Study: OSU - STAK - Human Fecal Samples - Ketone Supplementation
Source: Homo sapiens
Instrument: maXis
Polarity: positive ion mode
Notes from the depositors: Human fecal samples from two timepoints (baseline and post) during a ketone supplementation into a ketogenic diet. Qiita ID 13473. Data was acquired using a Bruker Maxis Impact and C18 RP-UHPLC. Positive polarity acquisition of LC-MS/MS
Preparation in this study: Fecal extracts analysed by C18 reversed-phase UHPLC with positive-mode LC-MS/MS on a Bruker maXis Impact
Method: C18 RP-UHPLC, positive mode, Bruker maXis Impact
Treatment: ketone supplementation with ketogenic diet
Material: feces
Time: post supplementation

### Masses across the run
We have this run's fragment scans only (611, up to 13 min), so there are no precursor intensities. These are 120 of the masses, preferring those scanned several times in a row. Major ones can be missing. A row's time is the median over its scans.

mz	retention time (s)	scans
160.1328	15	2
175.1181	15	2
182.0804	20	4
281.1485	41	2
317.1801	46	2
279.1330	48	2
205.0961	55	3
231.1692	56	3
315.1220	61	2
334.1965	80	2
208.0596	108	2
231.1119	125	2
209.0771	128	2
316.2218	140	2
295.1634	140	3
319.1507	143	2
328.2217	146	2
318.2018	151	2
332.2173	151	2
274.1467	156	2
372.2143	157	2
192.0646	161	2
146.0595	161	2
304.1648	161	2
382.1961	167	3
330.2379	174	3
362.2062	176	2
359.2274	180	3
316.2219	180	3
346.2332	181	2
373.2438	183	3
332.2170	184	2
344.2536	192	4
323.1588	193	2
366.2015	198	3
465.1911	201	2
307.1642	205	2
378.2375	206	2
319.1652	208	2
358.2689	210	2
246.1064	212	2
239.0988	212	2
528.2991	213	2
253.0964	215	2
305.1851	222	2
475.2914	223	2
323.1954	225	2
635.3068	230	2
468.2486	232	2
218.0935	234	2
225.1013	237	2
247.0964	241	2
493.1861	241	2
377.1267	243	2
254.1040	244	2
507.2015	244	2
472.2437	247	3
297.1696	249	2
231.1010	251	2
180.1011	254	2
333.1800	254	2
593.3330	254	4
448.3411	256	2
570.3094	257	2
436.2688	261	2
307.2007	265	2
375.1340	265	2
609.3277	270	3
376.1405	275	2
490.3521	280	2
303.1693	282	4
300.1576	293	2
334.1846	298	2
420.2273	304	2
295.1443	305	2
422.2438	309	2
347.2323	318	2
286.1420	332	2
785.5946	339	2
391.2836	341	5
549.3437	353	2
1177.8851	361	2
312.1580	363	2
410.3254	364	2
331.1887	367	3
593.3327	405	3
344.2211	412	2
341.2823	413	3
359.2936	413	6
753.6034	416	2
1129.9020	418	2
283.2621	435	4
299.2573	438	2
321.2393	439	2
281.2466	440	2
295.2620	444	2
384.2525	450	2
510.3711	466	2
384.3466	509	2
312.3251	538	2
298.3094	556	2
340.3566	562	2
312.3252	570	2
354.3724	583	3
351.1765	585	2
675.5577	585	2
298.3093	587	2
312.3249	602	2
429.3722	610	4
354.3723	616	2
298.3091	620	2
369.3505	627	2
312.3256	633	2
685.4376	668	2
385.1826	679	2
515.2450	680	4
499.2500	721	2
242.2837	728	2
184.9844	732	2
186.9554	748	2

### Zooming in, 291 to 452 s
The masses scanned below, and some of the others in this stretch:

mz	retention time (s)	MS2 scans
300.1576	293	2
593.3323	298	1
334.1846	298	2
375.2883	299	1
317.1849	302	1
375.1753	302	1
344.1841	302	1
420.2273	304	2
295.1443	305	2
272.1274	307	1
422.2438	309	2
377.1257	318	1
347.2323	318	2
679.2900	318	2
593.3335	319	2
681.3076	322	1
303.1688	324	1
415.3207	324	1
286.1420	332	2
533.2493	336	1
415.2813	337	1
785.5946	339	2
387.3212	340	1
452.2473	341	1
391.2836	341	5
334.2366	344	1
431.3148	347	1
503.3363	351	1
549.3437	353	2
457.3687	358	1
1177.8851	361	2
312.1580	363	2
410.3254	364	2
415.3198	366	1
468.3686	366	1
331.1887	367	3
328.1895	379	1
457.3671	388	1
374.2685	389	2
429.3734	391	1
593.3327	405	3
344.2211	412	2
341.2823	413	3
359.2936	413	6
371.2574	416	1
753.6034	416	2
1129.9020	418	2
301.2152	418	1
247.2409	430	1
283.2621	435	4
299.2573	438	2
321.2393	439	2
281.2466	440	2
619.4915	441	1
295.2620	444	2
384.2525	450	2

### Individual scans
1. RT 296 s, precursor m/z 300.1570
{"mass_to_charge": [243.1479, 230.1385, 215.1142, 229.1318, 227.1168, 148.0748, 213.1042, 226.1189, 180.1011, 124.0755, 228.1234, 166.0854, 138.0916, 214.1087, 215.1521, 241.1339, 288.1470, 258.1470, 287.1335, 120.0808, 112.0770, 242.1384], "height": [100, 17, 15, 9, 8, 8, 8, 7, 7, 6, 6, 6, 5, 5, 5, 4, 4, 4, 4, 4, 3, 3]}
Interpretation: Probably not a sample metabolite as such: calcium adduct ion, CaC12H26N3O3+. (p = 0.52)

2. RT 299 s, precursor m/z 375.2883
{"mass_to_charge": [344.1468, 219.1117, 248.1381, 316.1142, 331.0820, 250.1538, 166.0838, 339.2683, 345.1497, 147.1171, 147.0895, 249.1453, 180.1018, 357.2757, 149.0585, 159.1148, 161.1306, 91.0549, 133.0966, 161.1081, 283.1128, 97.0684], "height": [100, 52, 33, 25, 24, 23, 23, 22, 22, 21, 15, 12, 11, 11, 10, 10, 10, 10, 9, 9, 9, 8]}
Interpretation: Ion formula probably C24H39O3+. Some main peaks are unassigned, so the spectrum may be mixed.

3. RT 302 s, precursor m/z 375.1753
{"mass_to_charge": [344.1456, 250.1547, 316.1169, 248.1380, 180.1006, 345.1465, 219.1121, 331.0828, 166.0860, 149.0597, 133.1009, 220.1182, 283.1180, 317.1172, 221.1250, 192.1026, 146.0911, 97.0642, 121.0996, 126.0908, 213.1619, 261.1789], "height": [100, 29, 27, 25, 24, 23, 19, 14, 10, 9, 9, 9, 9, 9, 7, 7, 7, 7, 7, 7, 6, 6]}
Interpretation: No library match. No confident formula. By mass alone: 146.0911 C5H12N3O2+, 133.1009 C10H13+.

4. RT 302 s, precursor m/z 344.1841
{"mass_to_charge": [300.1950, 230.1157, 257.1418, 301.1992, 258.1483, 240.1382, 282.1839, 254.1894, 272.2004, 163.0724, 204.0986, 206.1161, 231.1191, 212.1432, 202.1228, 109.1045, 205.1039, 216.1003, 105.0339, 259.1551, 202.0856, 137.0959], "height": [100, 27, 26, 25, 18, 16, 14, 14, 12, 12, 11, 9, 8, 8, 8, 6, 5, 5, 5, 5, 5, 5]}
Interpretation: Ion formula probably C20H26NO4+. This spectrum alone may not be enough to confirm it. (p = 0.61).
Peak formulas, by exact mass: 105.0339 C7H5O+; 137.0959 C9H13O+; 202.0856 C12H12NO2+; 202.1228 C13H16NO+; 206.1161 C12H16NO2+; 212.1432 C15H18N+; 216.1003 C13H14NO2+; 230.1157 C14H16NO2+; 240.1382 C16H18NO+; 254.1894 C18H24N+; 257.1418 C16H19NO2+•; 258.1483 C16H20NO2+; 272.2004 C18H26NO+; 282.1839 C19H24NO+; 300.1950 C19H26NO2+

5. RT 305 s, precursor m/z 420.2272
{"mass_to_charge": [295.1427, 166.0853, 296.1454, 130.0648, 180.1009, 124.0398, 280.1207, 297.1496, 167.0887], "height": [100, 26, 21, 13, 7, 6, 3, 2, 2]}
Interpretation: Ion formula probably C25H30N3O3+. (p = 0.61).
Peak formulas, by exact mass: 124.0398 C6H6NO2+; 130.0648 C9H8N+; 166.0853 C9H12NO2+; 180.1009 C10H14NO2+; 295.1427 C18H19N2O2+

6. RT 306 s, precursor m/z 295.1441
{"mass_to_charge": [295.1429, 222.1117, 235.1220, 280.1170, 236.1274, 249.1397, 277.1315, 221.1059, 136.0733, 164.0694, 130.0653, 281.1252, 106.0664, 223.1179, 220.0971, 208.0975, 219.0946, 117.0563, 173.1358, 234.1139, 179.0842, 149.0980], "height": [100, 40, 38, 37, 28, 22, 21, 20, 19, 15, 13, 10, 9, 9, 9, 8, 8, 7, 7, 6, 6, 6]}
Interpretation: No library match. No confident formula. Precursor loses CH2O2 to 249.1397. By mass alone: 130.0653 C9H8N+. Possible markers: 130.0653 (indole methylene).

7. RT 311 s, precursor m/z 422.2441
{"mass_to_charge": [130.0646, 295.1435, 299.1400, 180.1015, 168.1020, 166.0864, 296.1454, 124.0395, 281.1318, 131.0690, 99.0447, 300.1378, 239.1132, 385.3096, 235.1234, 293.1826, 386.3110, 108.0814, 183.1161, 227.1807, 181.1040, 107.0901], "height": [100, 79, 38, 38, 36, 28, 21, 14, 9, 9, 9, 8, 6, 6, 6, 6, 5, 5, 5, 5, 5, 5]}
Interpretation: Ion formula probably C25H32N3O3+. (p = 0.59).
Peak formulas, by exact mass: 99.0447 C5H7O2+; 108.0814 C7H10N+; 124.0395 C6H6NO2+; 130.0646 C9H8N+; 166.0864 C9H12NO2+; 168.1020 C9H14NO2+; 180.1015 C10H14NO2+; 183.1161 C14H15+; 235.1234 C16H15N2+; 281.1318 C22H17+; 295.1435 C18H19N2O2+; 299.1400 C17H19N2O3+

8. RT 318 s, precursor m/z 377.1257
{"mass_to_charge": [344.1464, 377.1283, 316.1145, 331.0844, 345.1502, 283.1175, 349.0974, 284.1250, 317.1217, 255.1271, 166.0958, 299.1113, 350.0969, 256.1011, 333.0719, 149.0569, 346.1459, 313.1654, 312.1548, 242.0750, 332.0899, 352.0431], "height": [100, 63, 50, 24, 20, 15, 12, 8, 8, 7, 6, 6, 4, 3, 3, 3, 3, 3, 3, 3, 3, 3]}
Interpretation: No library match. Tentative formulas, best first: C17H21N4O4S+, score 0.24. Precursor loses C2H6O to 331.0844.

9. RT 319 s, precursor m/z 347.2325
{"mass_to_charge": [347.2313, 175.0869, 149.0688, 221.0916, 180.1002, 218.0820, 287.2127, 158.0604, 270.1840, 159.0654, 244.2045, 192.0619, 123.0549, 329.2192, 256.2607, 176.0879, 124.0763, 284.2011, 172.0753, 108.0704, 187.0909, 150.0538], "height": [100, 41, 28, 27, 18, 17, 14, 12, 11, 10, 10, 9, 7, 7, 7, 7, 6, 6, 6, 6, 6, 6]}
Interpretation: Ion C20H31N2O3+, likely [M+H]+ of C20H30N2O3; structure open. (p = 0.75).
Peak formulas, by exact mass: 123.0549 C6H7N2O+; 124.0763 C7H10NO+; 150.0538 C8H8NO2+; 158.0604 C10H8NO+; 172.0753 C11H10NO+; 175.0869 C10H11N2O+; 221.0916 C11H13N2O3+; 244.2045 C17H26N+; 270.1840 C18H24NO+; 284.2011 C19H26NO+; 287.2127 C18H27N2O+; 347.2313 C20H31N2O3+ precursor

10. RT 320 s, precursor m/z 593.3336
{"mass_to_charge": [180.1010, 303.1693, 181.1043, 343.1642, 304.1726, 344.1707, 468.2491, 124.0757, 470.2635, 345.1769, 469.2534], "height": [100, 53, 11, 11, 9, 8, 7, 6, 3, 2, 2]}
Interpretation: Tentatively Urobilinogen, CCC1=C(C)C(Cc2[nH]c(Cc3[nH]c(CC4NC(=O)C(C)=C4CC)c(C)c3CCC(=O)O)c(CCC(=O)O)c2C)NC1=O (C33H44N4O6, [M+H]+). (p = 0.65). Likely class: Tetrapyrroles and derivatives.
Peak formulas, by exact mass: 124.0757 C7H10NO+; 180.1010 C10H14NO2+; 303.1693 C17H23N2O3+; 343.1642 C19H23N2O4+; 468.2491 C26H34N3O5+
Candidates for C33H44N4O6 [M+H]+, with the chance of each: 65% Urobilinogen, CCC1=C(C)C(Cc2[nH]c(Cc3[nH]c(CC4NC(=O)C(C)=C4CC)c(C)c3CCC(=O)O)c(CCC(=O)O)c2C)NC1=O; 6% CCC1=C(C)C(Cc2[nH]c(Cc3[nH]c(CC4NC(=O)C(CC)=C4C)c(C)c3CCC(=O)O)c(CCC(=O)O)c2C)NC1=O; 29% not listed

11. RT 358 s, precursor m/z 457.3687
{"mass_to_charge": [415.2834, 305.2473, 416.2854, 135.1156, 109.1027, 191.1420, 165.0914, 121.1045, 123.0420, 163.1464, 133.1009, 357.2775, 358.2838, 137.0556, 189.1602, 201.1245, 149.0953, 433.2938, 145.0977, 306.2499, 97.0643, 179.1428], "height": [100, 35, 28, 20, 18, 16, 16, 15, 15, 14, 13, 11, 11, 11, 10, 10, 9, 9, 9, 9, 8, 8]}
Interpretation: Ion formula probably C30H49O3+. A better scan would help confirm this. Some main peaks are unassigned, so the spectrum may be mixed.

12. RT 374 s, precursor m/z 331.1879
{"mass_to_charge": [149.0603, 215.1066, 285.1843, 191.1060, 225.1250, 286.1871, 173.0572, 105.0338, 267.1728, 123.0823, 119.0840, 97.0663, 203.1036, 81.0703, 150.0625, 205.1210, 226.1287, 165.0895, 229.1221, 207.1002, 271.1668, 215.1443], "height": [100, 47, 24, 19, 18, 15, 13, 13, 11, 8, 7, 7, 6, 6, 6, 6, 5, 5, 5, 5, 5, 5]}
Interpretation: Ion formula C20H27O4+; adduct and structure open. A better scan would help confirm this.

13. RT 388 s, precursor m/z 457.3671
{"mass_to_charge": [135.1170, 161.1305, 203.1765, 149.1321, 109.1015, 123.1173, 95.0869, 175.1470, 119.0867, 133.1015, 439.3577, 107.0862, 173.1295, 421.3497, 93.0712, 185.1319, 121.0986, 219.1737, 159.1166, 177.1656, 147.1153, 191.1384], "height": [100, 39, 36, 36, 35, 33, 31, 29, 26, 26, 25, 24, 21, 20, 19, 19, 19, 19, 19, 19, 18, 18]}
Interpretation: Ion C30H49O3+, likely [M+H]+ of C30H48O3; structure open. (p = 0.73).
Peak formulas, by exact mass: 107.0862 C8H11+; 109.1015 C8H13+; 123.1173 C9H15+; 133.1015 C10H13+; 135.1170 C10H15+; 149.1321 C11H17+; 159.1166 C12H15+; 175.1470 C13H19+; 185.1319 C14H17+; 219.1737 C15H23O+; 439.3577 C30H47O2+

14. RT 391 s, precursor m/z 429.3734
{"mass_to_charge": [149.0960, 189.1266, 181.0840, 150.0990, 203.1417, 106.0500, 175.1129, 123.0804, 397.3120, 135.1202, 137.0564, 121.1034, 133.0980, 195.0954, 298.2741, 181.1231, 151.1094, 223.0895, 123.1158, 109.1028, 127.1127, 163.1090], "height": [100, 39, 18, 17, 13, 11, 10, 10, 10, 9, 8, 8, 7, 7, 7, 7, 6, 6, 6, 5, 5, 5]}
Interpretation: Ion formula probably C29H49O2+. A better scan would help confirm this. (p = 0.78).
Peak formulas, by exact mass: 123.0804 C8H11O+; 123.1158 C9H15+; 149.0960 C10H13O+; 189.1266 C13H17O+; 203.1417 C14H19O+
Candidates for C29H48O2 [M+H]+, with the chance of each: 7% CC(C)=CCCC(C)CCCC(C)CCCC1(C)CCc2c(C)c(O)c(C)c(C)c2O1; 4% Cc1cc(C)c2c(c1C)OC(C)(CCCC(C)CCCC(C)CCCC1(C)CO1)CC2 (in silico); 3% Cc1cc(C)c2c(c1C)OC(C)(CCCC(C)CCCC(C)CCCC(C)C=O)CC2 (in silico); 86% not listed

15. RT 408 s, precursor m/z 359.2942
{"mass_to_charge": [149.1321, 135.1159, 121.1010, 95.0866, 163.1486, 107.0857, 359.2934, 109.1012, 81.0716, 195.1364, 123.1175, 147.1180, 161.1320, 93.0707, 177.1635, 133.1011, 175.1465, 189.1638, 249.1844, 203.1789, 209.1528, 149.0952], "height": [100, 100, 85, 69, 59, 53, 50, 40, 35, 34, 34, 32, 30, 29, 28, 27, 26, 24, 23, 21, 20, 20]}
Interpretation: Tentatively Lithocholic acid, CC(CCC(=O)O)C1CCC2C3CCC4CC(O)CCC4(C)C3CCC12C (C24H40O3, [M+H-H2O]+). (p = 0.59). Likely class: Steroids and steroid derivatives.
Peak formulas, by exact mass: 107.0857 C8H11+; 109.1012 C8H13+; 121.1010 C9H13+; 123.1175 C9H15+; 133.1011 C10H13+; 135.1159 C10H15+; 149.0952 C10H13O+; 149.1321 C11H17+; 161.1320 C12H17+; 163.1486 C12H19+; 177.1635 C13H21+; 189.1638 C14H21+; 195.1364 C12H19O2+; 203.1789 C15H23+; 209.1528 C13H21O2+; 249.1844 C16H25O2+; 359.2934 C24H39O2+ precursor
Candidates for C24H40O3 [M+H-H2O]+, with the chance of each: 59% Lithocholic acid, CC(CCC(=O)O)C1CCC2C3CCC4CC(O)CCC4(C)C3CCC12C; 4% CC(CCC(=O)O)C1CCC2C3CCC4CCCC(O)C4(C)C3CCC12C; 3% 7alpha-Hydroxy-5beta-cholan-24-oic Acid, CC(CCC(=O)O)C1CCC2C3C(O)CC4CCCCC4(C)C3CCC12C; 34% not listed

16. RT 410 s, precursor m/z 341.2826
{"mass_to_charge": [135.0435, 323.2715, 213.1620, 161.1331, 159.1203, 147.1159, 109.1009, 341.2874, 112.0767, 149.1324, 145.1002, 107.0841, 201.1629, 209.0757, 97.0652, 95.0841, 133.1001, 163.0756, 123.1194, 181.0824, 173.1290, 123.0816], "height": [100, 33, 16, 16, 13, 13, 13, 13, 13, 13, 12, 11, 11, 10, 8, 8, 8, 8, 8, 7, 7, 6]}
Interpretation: Comes out with scan 15, and the two masses fit one molecule, C24H40O3, as [M+H-H2O]+ there and [M+H-2H2O]+ here. So this ion is probably C24H37O+.

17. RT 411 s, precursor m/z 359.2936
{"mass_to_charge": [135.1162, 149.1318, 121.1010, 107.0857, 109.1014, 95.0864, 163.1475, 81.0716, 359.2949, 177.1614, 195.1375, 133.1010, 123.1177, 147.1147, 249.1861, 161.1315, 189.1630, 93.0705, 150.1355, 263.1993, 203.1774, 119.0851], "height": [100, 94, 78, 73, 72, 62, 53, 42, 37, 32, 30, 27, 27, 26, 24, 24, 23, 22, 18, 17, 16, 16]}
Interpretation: Tentatively Lithocholic acid, CC(CCC(=O)O)C1CCC2C3CCC4CC(O)CCC4(C)C3CCC12C (C24H40O3, [M+H-H2O]+). (p = 0.60). Likely class: Steroids and steroid derivatives.
Peak formulas, by exact mass: 93.0705 C7H9+; 107.0857 C8H11+; 109.1014 C8H13+; 119.0851 C9H11+; 121.1010 C9H13+; 133.1010 C10H13+; 135.1162 C10H15+; 149.1318 C11H17+; 161.1315 C12H17+; 163.1475 C12H19+; 189.1630 C14H21+; 195.1375 C12H19O2+; 263.1993 C17H27O2+; 359.2949 C24H39O2+ precursor
Candidates for C24H40O3 [M+H-H2O]+, with the chance of each: 60% Lithocholic acid, CC(CCC(=O)O)C1CCC2C3CCC4CC(O)CCC4(C)C3CCC12C; 4% CC(CCC(=O)O)C1CCC2C3CCC4CCCC(O)C4(C)C3CCC12C; 3% 7alpha-Hydroxy-5beta-cholan-24-oic Acid, CC(CCC(=O)O)C1CCC2C3C(O)CC4CCCCC4(C)C3CCC12C; 33% not listed

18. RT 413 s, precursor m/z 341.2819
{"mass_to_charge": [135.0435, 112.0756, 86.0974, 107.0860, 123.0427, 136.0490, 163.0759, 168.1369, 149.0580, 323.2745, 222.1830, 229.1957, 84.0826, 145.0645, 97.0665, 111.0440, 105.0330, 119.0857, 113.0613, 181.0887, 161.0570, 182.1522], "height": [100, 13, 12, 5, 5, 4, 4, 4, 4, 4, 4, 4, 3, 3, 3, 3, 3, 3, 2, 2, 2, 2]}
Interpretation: Comes out with scan 15, and together they fit one molecule, C24H40O3, as [M+H-H2O]+ there and [M+H-2H2O]+ here. From this scan alone: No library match. No confident formula. By mass alone: 112.0756 C6H10NO+, 107.0860 C8H11+.

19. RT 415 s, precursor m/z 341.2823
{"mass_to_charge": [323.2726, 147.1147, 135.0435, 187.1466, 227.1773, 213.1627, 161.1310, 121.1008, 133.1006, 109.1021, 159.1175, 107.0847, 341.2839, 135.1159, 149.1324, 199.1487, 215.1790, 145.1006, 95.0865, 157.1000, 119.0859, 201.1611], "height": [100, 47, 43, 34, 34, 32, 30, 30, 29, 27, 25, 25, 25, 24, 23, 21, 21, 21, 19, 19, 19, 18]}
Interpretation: Appears at about the same time as scan 15, and the two masses fit one molecule, C24H40O3, as [M+H-H2O]+ there and [M+H-2H2O]+ here. That would make the ion C24H37O+.
Peak formulas, by exact mass: 107.0847 C8H11+; 119.0859 C9H11+; 121.1008 C9H13+; 133.1006 C10H13+; 135.1159 C10H15+; 145.1006 C11H13+; 149.1324 C11H17+; 157.1000 C12H13+; 187.1466 C14H19+; 199.1487 C15H19+; 213.1627 C16H21+; 215.1790 C16H23+; 323.2726 C24H35+; 341.2839 C24H37O+ precursor

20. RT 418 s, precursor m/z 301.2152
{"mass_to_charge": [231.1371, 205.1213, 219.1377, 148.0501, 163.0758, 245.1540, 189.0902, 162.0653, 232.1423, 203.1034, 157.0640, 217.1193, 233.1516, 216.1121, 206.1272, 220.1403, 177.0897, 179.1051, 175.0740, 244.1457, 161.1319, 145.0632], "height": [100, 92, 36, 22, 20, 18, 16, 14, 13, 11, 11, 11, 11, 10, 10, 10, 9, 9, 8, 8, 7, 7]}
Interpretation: Ion formula C20H29O2+; adduct and structure open. (p = 1.00).
Peak formulas, by exact mass: 157.0640 C11H9O+; 161.1319 C12H17+; 163.0758 C10H11O2+; 175.0740 C11H11O2+; 177.0897 C11H13O2+; 189.0902 C12H13O2+; 205.1213 C13H17O2+; 219.1377 C14H19O2+; 231.1371 C15H19O2+; 245.1540 C16H21O2+
Candidates for C20H28O2 [M+H]+, with the chance of each: 9% C=C(C)c1cc2c(c(OC)c1O)C1(C)CCCC(C)(C)C1C2; 3% COc1c(C(C)C)cc2c(c1O)C1=C(CC2)C(C)(C)CCC1 (in silico); 88% not listed

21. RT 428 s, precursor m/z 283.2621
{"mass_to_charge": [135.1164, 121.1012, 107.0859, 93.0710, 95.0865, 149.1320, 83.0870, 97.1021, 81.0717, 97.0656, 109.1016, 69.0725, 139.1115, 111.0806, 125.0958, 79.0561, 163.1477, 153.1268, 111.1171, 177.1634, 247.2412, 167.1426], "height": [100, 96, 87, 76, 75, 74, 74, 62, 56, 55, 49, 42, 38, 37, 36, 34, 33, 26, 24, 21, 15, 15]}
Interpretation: Ion C18H35O2+, likely [M+H]+ of C18H34O2; structure open. (p = 0.86). Likely class: Fatty Acyls.
Peak formulas, by exact mass: 107.0859 C8H11+; 109.1016 C8H13+; 111.0806 C7H11O+; 111.1171 C8H15+; 121.1012 C9H13+; 125.0958 C8H13O+; 135.1164 C10H15+; 139.1115 C9H15O+; 149.1320 C11H17+; 153.1268 C10H17O+; 167.1426 C11H19O+; 247.2412 C18H31+

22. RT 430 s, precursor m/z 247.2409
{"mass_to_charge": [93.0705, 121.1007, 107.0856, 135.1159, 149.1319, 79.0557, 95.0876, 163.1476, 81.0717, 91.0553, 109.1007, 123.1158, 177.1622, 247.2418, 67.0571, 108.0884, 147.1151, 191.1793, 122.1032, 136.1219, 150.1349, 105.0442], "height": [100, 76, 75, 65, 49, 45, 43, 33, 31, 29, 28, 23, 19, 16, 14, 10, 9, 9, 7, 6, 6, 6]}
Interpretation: Ion formula C18H31+; adduct and structure open. (p = 1.00).
Peak formulas, by exact mass: 93.0705 C7H9+; 107.0856 C8H11+; 109.1007 C8H13+; 121.1007 C9H13+; 123.1158 C9H15+; 135.1159 C10H15+; 149.1319 C11H17+; 163.1476 C12H19+; 191.1793 C14H23+; 247.2418 C18H31+ precursor

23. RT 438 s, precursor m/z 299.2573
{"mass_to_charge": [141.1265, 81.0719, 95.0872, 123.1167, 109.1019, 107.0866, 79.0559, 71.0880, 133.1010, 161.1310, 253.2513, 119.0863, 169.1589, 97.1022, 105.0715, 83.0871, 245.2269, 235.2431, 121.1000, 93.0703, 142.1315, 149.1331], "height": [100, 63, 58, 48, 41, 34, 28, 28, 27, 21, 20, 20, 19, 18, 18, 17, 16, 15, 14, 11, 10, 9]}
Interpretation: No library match. No confident formula. Precursor loses CH2O2 to 253.2513, 3 H2O to 245.2269. By mass alone: 169.1589 C11H21O+, 123.1167 C9H15+, 93.0703 C7H9+.

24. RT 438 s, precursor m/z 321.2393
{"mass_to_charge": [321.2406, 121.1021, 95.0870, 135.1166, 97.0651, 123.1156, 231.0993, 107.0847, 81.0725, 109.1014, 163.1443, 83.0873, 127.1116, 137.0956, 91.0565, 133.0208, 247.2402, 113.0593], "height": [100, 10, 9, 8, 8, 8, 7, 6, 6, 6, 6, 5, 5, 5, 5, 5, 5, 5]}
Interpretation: Ion formula C18H34NaO3+; adduct and structure open. (p = 0.96). Likely class: Fatty Acyls. Another ion of the same compound would help confirm this.
Peak formulas, by exact mass: 97.0651 C6H9O+; 107.0847 C8H11+; 109.1014 C8H13+; 113.0593 C6H9O2+; 123.1156 C9H15+; 127.1116 C8H15O+; 135.1166 C10H15+; 137.0956 C9H13O+; 321.2406 C18H34NaO3+ precursor

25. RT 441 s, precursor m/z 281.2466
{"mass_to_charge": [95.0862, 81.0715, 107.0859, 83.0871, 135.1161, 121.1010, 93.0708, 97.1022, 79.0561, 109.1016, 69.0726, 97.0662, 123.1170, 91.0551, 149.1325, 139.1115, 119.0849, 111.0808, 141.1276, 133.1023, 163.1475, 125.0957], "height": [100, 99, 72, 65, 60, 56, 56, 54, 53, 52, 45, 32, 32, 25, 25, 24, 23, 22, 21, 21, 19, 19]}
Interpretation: Ion formula C18H33O2+; adduct and structure open. Another ion of the same compound would help confirm this. (p = 0.98).
Peak formulas, by exact mass: 95.0862 C7H11+; 107.0859 C8H11+; 109.1016 C8H13+; 111.0808 C7H11O+; 119.0849 C9H11+; 121.1010 C9H13+; 123.1170 C9H15+; 125.0957 C8H13O+; 135.1161 C10H15+; 139.1115 C9H15O+; 141.1276 C9H17O+; 149.1325 C11H17+; 163.1475 C12H19+

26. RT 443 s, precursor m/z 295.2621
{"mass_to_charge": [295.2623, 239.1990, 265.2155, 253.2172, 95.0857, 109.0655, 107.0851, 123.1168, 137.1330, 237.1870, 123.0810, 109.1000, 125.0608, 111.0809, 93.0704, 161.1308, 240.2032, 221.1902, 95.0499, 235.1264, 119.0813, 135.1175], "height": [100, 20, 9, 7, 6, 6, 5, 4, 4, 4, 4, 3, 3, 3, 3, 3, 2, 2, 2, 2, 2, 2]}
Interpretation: Ion formula C19H35O2+; adduct and structure open. (p = 0.92).
Peak formulas, by exact mass: 93.0704 C7H9+; 95.0857 C7H11+; 107.0851 C8H11+; 109.0655 C7H9O+; 109.1000 C8H13+; 111.0809 C7H11O+; 123.0810 C8H11O+; 123.1168 C9H15+; 135.1175 C10H15+; 137.1330 C10H17+; 221.1902 C15H25O+; 239.1990 C15H27O2+; 265.2155 C17H29O2+; 295.2623 C19H35O2+ precursor
Candidates for C19H34O2 [M+H]+, with the chance of each: 16% 2-methylpropyl (2E,4E)-3,7,11-trimethyldodeca-2,4-dienoate, CC(C=CCC(C)CCCC(C)C)=CC(=O)OCC(C)C; 15% butan-2-yl (2E,4E)-3,7,11-trimethyldodeca-2,4-dienoate, CCC(C)OC(=O)C=C(C)C=CCC(C)CCCC(C)C; 4% CC(C=CCC(C)CCCC(C)(C)C)=CC(=O)OC(C)C; 65% not listed

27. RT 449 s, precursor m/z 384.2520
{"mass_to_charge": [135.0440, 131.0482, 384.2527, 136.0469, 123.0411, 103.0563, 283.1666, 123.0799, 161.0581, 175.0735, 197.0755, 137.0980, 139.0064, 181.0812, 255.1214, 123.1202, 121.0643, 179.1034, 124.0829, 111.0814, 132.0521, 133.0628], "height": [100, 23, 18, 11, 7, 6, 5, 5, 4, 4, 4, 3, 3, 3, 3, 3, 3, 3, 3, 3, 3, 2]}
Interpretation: Ion formula C24H34NO3+; adduct and structure open. (p = 0.97). Likely class: Benzodioxoles. A better scan would help confirm this.
Peak formulas, by exact mass: 123.0799 C8H11O+; 131.0482 C9H7O+; 135.0440 C8H7O2+; 384.2527 C24H34NO3+ precursor

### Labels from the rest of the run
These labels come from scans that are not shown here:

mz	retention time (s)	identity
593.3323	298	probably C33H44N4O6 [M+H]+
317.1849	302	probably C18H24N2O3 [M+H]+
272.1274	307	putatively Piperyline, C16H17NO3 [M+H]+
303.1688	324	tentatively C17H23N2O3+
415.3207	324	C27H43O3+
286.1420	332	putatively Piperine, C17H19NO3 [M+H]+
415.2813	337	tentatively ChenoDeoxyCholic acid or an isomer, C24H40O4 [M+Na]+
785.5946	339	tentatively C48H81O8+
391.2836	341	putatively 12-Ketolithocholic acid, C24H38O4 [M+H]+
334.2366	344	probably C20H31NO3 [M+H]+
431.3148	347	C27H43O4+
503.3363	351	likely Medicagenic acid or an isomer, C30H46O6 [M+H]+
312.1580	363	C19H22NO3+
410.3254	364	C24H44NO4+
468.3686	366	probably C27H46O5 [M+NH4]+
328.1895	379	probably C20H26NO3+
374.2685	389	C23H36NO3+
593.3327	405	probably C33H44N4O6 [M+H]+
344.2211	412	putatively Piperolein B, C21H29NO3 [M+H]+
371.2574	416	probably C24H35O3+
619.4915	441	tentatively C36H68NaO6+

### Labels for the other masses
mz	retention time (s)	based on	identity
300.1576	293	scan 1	probably a calcium adduct ion
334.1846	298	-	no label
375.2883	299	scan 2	tentatively C24H39O3+ (the spectrum may be mixed)
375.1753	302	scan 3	no label
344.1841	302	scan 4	tentatively C20H26NO4+
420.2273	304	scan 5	tentatively C25H30N3O3+
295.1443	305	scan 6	no label
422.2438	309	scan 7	tentatively C25H32N3O3+
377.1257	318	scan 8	no label
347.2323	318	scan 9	probably C20H30N2O3 [M+H]+
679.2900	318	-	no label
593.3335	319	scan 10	tentatively Urobilinogen, C33H44N4O6 [M+H]+
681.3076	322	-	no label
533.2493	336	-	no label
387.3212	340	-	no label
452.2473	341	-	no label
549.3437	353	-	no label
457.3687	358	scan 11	tentatively C30H49O3+ (the spectrum may be mixed)
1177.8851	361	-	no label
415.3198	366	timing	probably [M+H-2H2O]+ of the molecule that gives 468.3686 (C27H46O5)
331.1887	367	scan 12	probably C20H27O4+
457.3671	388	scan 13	probably C30H48O3 [M+H]+
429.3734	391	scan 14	tentatively C29H49O2+
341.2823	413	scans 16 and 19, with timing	probably [M+H-2H2O]+ of the molecule that gives 359.2936 (tentatively Lithocholic acid)
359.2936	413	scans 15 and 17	tentatively Lithocholic acid, C24H40O3 [M+H-H2O]+
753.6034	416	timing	probably [2M+H]+ of the molecule that gives 359.2936 (tentatively Lithocholic acid)
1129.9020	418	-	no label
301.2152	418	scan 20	C20H29O2+
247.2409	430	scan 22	C18H31+
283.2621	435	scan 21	probably C18H34O2 [M+H]+
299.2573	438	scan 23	no label
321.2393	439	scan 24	probably C18H34NaO3+
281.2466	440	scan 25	probably C18H33O2+
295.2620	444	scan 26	C19H35O2+
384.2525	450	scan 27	probably C24H34NO3+

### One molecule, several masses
- At 366 s, 2 masses probably come from one molecule, C27H46O5: 468.3686 [M+NH4]+ and 415.3198 [M+H-2H2O]+.
- At 413 s, 3 masses probably come from one molecule, tentatively Lithocholic acid (C24H40O3): 359.2936 [M+H-H2O]+, 341.2823 [M+H-2H2O]+ and 753.6034 [2M+H]+.